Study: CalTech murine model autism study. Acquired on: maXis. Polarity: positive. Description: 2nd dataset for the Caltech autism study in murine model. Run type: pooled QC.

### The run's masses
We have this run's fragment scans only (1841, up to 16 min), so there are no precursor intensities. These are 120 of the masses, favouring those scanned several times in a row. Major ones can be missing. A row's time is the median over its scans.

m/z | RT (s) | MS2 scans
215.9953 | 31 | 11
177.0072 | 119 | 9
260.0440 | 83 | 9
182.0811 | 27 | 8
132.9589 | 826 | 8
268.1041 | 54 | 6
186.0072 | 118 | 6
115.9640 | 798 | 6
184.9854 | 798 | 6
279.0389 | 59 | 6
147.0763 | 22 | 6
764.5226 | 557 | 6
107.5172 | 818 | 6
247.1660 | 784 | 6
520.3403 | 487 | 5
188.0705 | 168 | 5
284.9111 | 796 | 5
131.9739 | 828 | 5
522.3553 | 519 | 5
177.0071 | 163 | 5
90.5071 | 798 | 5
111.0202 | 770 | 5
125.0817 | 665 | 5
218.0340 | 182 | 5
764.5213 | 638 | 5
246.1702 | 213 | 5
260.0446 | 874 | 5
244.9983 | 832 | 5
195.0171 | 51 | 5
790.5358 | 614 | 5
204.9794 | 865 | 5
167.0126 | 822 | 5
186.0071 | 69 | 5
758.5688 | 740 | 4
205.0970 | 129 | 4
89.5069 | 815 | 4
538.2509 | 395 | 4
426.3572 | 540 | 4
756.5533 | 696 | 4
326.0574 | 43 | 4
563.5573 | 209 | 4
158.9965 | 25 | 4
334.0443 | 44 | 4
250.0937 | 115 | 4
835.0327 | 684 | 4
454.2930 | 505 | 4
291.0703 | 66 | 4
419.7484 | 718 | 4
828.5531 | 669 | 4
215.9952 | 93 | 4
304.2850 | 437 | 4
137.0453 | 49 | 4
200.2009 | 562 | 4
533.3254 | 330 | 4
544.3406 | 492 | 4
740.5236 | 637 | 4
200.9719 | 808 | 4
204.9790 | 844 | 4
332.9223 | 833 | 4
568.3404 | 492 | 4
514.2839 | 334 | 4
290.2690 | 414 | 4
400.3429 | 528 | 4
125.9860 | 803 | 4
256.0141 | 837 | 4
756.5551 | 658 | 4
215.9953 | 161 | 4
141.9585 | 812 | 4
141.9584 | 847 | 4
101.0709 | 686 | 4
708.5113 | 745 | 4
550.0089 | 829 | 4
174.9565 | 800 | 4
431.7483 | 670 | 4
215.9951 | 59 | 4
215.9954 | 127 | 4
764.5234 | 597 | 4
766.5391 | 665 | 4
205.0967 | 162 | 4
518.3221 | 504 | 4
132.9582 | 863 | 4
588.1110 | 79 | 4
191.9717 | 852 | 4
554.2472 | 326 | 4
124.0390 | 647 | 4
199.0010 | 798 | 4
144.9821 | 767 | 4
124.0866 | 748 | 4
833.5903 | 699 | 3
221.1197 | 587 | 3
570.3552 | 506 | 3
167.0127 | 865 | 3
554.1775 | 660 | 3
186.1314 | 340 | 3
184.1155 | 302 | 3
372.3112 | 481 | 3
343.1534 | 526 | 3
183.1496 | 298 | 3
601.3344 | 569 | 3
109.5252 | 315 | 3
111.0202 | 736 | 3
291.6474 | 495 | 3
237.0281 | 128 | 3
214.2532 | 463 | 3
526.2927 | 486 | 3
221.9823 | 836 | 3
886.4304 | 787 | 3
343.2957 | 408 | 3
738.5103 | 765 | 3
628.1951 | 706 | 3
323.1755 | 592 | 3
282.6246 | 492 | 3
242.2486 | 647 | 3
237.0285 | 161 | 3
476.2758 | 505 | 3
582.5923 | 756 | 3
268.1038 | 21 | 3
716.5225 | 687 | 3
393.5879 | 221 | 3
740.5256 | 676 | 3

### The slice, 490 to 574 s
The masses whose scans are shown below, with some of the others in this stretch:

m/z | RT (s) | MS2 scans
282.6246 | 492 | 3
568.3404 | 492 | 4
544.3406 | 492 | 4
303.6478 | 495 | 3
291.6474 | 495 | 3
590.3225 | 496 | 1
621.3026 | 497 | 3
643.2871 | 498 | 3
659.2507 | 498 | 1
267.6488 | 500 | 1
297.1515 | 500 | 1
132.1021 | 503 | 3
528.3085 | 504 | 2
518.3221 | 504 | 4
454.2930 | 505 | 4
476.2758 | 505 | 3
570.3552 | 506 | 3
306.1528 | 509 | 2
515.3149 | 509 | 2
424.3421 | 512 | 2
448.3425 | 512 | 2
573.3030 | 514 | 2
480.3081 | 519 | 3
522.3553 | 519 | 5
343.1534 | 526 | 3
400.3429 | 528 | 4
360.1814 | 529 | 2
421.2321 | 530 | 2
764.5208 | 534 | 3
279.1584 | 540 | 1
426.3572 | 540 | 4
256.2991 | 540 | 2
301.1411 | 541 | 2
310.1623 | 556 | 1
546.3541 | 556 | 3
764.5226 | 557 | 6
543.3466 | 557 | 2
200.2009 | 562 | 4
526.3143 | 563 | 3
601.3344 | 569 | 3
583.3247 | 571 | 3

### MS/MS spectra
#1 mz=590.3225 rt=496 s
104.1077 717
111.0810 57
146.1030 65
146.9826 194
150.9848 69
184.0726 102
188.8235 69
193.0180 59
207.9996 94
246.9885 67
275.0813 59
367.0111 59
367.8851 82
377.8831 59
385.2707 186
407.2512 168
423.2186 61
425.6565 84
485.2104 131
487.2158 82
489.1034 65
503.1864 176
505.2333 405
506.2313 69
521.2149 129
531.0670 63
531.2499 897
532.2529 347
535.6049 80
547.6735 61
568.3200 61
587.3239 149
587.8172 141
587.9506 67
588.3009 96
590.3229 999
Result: Tentatively the lipid LPC 22:6 (C30H50NO7P, [M+Na]+). (p = 0.52).
Peak formulas, by exact mass:
- 590.3229 precursor
- 531.2499 C27H41NaO7P+ (C3H9N lost)
- 505.2333 C25H39NaO7P+ (C5H11N lost)
- 111.0810 C7H11O+
- 104.1077 C5H14NO+

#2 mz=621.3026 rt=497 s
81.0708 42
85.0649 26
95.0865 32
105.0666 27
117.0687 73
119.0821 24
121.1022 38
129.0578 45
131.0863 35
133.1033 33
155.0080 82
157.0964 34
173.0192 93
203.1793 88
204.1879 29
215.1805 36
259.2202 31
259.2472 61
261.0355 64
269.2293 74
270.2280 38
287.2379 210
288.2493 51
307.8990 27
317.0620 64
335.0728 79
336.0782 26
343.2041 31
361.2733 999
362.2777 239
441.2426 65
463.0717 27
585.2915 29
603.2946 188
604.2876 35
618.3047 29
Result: Probably LPI 20:4, C29H49O12P, as [M+H]+. (p = 0.86).
Peak formulas, by exact mass:
- 603.2946 C29H48O11P+ (H2O lost)
- 441.2426 C23H38O6P+
- 361.2733 C23H37O3+
- 317.0620 C9H18O10P+
- 287.2379 C20H31O+
- 261.0355 C6H14O9P+
- 203.1793 C15H23+
- 173.0192 C3H10O6P+
- 117.0687 C9H9+
- 81.0708 C6H9+

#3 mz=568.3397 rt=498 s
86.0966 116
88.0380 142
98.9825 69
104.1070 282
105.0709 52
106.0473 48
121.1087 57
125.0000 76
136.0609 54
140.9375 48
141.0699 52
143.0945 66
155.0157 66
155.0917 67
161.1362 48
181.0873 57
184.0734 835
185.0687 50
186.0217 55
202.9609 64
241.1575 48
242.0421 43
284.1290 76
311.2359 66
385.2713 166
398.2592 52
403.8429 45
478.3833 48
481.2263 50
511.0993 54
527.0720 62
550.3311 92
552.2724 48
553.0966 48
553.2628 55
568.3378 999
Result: Appears at about the same time as scan 1, and together they fit one molecule, C30H50NO7P, as [M+Na]+ there and [M+H]+ here. Fragments are those of a lysophosphatidylcholine. Mass fits LPC 22:6, C30H50NO7P, as [M+H]+.
Peak formulas, by exact mass:
- 568.3378 precursor
- 550.3311 C30H49NO6P+ (H2O lost)
- 284.1290 C17H18NO3+
- 242.0421 C6H13NO7P+
- 184.0734 C5H15NO4P+
- 141.0699 C11H9+
- 136.0609 C4H10NO4+
- 125.0000 C2H6O4P+
- 105.0709 C8H9+
- 104.1070 C5H14NO+
- 88.0380 C3H6NO2+
- 86.0966 C5H12N+

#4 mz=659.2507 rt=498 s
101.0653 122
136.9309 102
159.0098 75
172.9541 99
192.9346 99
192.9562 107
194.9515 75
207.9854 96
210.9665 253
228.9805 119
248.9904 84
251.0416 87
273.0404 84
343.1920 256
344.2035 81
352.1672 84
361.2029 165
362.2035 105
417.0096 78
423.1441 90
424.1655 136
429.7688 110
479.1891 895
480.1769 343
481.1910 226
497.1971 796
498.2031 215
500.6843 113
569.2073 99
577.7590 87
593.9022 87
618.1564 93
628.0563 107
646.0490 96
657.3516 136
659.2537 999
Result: Neutral losses: C6H10O5 to 497.1971, C6H12O6 to 479.1891. No formula scored well. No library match.

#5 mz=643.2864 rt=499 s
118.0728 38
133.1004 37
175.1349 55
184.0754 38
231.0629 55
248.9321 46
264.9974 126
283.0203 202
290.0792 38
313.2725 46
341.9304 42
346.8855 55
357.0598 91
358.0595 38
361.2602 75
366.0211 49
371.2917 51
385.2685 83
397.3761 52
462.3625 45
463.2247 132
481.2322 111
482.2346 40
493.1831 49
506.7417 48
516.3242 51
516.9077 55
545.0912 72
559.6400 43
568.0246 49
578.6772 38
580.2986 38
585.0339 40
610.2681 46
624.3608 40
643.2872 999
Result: Appears at about the same time as scan 2, and together they fit one molecule, C29H49O12P, as [M+H]+ there and [M+Na]+ here. Probably LPI 20:4, C29H49O12P, as [M+Na]+. A better scan would help confirm this. (p = 0.78).
Peak formulas, by exact mass:
- 643.2872 precursor
- 481.2322 C23H39NaO7P+
- 463.2247 C23H37NaO6P+
- 357.0598 C11H18O11P+
- 313.2725 C19H37O3+
- 133.1004 C10H13+

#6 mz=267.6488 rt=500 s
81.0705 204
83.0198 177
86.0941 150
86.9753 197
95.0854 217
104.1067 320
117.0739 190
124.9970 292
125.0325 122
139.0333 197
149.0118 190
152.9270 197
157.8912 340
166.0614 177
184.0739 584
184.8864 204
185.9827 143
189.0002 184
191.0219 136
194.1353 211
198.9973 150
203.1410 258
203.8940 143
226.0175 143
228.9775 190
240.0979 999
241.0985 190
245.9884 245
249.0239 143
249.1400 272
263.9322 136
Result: No formula scored well. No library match.

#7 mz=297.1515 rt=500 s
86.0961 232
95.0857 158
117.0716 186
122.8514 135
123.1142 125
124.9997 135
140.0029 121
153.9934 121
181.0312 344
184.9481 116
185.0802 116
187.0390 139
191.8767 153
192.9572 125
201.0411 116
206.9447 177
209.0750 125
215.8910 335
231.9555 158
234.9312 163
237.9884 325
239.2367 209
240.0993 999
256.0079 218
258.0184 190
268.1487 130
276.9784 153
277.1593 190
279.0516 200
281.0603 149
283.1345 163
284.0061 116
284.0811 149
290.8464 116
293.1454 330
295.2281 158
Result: No formula scored well. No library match.

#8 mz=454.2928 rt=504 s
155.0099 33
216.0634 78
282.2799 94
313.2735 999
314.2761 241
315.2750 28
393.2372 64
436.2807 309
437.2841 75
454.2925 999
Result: [M+H]+ of LPE 16:0, C21H44NO7P (rule-based lipid annotation).
Peak formulas, by exact mass:
- 454.2925 precursor
- 436.2807 C21H43NO6P+ (H2O lost)
- 393.2372 C19H38O6P+ (C2H7NO lost)
- 313.2735 C19H37O3+
- 282.2799 C18H36NO+

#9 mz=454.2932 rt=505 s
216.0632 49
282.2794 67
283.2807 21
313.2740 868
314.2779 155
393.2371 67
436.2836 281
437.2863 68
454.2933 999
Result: LPE 16:0, C21H44NO7P, [M+H]+; lysophosphatidylethanolamine by its class-specific fragments.
Peak formulas, by exact mass:
- 454.2933 precursor
- 436.2836 C21H43NO6P+ (H2O lost)
- 393.2371 C19H38O6P+ (C2H7NO lost)
- 313.2740 C19H37O3+
- 282.2794 C18H36NO+
- 216.0632 C5H15NO6P+

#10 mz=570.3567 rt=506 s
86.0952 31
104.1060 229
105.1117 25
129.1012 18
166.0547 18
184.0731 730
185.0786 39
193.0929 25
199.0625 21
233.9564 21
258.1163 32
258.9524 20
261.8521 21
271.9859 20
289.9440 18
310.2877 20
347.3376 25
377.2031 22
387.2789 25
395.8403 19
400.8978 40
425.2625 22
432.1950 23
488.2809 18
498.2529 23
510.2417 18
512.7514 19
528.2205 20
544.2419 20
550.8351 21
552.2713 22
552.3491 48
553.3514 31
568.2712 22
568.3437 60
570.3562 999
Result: lysophosphatidylcholine; LPC 22:5; C30H52NO7P; [M+H]+.
Peak formulas, by exact mass:
- 570.3562 precursor
- 184.0731 C5H15NO4P+
- 104.1060 C5H14NO+
- 86.0952 C5H12N+

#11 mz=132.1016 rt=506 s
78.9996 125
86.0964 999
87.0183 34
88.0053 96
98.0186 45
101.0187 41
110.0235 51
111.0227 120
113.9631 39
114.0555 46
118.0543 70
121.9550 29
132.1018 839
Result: Ion C6H14NO2+, likely [M+H]+ of C6H13NO2; structure open. (p = 0.95). Class: Carboxylic acids and derivatives.
Peak formulas, by exact mass:
- 132.1018 precursor
- 86.0964 C5H12N+ (CH2O2 lost)

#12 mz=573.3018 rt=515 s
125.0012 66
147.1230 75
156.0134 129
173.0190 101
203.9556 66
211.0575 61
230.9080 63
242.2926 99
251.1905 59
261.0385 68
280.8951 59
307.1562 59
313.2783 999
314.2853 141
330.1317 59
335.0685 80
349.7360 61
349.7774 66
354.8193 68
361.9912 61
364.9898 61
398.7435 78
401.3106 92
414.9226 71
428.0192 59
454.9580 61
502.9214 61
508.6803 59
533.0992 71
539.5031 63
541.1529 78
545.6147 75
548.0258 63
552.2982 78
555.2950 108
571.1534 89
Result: Ion formula probably C25H50O12P+. A better scan would help confirm this. Some main peaks are unassigned, so the spectrum may be mixed.

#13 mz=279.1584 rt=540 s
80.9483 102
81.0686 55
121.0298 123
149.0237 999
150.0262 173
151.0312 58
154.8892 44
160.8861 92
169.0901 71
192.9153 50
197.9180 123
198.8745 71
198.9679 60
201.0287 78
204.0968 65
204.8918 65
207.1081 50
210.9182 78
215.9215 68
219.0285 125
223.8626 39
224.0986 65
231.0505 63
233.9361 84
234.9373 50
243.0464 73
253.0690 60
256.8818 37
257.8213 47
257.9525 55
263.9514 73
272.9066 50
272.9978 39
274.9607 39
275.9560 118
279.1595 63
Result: Ion C16H23O4+, likely [M+H]+ of C16H22O4; structure open. (p = 0.90). Class: Benzene and substituted derivatives.
Peak formulas, by exact mass:
- 279.1595 precursor
- 149.0237 C8H5O3+
- 81.0686 C6H9+
Ranked candidates for C16H22O4 [M+H]+:
- Dibutyl phthalate, CCCCOC(=O)c1ccccc1C(=O)OCCCC, p=26%
- other, p=74%

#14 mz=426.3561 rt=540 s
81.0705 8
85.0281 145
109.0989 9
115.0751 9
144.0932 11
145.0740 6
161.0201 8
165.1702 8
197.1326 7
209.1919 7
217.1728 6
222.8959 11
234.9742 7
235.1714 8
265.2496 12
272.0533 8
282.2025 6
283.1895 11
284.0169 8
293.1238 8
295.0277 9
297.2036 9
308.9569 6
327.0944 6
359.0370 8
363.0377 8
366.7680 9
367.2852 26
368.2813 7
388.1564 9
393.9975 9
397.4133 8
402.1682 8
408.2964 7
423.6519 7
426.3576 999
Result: Ion formula C25H48NO4+; adduct and structure open. (p = 0.98). Class: Fatty Acyls.
Peak formulas, by exact mass:
- 426.3576 precursor
- 368.2813 C21H38NO4+ (C4H10 lost)
- 367.2852 C22H39O4+ (C3H9N lost)
- 297.2036 C17H29O4+
- 283.1895 C16H27O4+
- 197.1326 C15H17+
- 115.0751 C6H11O2+
- 85.0281 C4H5O2+
- 81.0705 C6H9+

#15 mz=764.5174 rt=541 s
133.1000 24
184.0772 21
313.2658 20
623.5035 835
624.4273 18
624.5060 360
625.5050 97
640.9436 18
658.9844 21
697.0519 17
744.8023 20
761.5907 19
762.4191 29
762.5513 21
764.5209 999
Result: Lipid: PE 38:6 (C43H74NO8P, [M+H]+).
Peak formulas, by exact mass:
- 764.5209 precursor
- 623.5035 C41H67O4+

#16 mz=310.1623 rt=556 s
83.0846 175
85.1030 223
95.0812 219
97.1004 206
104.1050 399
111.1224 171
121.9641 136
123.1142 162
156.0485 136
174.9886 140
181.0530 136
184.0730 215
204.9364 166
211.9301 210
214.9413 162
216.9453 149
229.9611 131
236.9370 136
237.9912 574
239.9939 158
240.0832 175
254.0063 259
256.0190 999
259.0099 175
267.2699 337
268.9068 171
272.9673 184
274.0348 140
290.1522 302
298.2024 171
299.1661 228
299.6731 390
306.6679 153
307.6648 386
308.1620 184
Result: No formula scored well. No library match.

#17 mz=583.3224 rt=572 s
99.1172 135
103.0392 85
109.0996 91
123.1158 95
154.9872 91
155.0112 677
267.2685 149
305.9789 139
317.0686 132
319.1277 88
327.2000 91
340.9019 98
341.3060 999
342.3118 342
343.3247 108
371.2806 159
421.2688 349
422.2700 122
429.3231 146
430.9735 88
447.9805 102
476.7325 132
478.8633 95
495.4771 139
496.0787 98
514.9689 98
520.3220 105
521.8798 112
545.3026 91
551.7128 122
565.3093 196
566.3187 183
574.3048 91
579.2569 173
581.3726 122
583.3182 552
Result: Tentatively the lipid LPI 18:0 (C27H53O12P, [M+H-H2O]+). (p = 0.58).
Peak formulas, by exact mass:
- 583.3182 precursor
- 565.3093 C27H50O10P+ (H2O lost)
- 429.3231 C24H45O6+
- 421.2688 C21H42O6P+
- 371.2806 C21H39O5+
- 341.3060 C21H41O3+
- 327.2000 C14H31O8+
- 319.1277 C14H24O6P+
- 267.2685 C18H35O+
- 123.1158 C9H15+
- 103.0392 C4H7O3+
- 99.1172 C7H15+

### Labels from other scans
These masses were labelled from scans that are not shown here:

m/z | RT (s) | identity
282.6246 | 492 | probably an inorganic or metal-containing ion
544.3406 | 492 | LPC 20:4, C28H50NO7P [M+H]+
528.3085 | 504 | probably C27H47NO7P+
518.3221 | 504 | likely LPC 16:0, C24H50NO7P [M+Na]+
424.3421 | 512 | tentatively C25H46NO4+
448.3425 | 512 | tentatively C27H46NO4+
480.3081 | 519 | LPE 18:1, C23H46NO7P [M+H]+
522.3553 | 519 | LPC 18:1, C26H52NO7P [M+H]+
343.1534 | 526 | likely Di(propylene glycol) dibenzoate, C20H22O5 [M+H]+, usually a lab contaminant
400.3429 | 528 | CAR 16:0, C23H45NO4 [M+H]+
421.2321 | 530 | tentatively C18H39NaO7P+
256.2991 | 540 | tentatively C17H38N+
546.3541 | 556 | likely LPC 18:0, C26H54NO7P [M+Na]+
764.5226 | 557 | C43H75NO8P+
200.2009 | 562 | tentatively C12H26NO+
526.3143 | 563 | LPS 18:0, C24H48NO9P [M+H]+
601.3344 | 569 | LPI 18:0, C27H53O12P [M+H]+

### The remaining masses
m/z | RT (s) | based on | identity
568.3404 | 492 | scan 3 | LPC 22:6, C30H50NO7P [M+H]+
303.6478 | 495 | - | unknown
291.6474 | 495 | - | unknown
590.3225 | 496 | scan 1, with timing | probably [M+Na]+ of the molecule that gives 568.3404 (LPC 22:6)
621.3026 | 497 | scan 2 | likely LPI 20:4, C29H49O12P [M+H]+
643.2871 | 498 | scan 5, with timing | probably [M+Na]+ of the molecule that gives 621.3026 (likely LPI 20:4)
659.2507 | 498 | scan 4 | unknown
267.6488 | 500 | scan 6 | unknown
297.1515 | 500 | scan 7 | unknown
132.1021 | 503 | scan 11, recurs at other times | probably C6H13NO2 [M+H]+ (perhaps background, or a peak's tail)
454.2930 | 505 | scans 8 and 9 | LPE 16:0, C21H44NO7P [M+H]+
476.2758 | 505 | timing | probably [M+Na]+ of the molecule that gives 454.2930 (LPE 16:0)
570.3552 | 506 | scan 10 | LPC 22:5, C30H52NO7P [M+H]+
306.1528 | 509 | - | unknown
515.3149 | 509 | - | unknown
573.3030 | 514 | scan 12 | tentatively C25H50O12P+ (the spectrum may be mixed)
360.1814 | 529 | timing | probably [M+NH4]+ of the molecule that gives 343.1534 (likely Di(propylene glycol) dibenzoate), usually a lab contaminant
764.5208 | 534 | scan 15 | PE 38:6, C43H74NO8P [M+H]+
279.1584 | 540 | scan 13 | probably C16H22O4 [M+H]+
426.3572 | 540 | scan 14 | C25H48NO4+
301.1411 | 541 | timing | probably [M+Na]+ of the molecule that gives 279.1584 (C16H22O4)
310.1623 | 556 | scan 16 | unknown
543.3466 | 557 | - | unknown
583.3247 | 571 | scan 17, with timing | probably [M+H-H2O]+ of the molecule that gives 601.3344 (LPI 18:0)

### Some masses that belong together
- At 492 s, 2 masses probably come from one molecule, LPC 22:6 (C30H50NO7P): 568.3404 [M+H]+ and 590.3225 [M+Na]+.
- At 497 s, 2 masses probably come from one molecule, likely LPI 20:4 (C29H49O12P): 621.3026 [M+H]+ and 643.2871 [M+Na]+.
- At 505 s, 2 masses probably come from one molecule, LPE 16:0 (C21H44NO7P): 454.2930 [M+H]+ and 476.2758 [M+Na]+.
- At 526 s, 2 masses probably come from one molecule, likely Di(propylene glycol) dibenzoate (C20H22O5), usually a lab contaminant: 343.1534 [M+H]+ and 360.1814 [M+NH4]+.
- At 540 s, 2 masses probably come from one molecule, C16H22O4: 279.1584 [M+H]+ and 301.1411 [M+Na]+.
- At 569 s, 2 masses probably come from one molecule, LPI 18:0 (C27H53O12P): 601.3344 [M+H]+ and 583.3247 [M+H-H2O]+.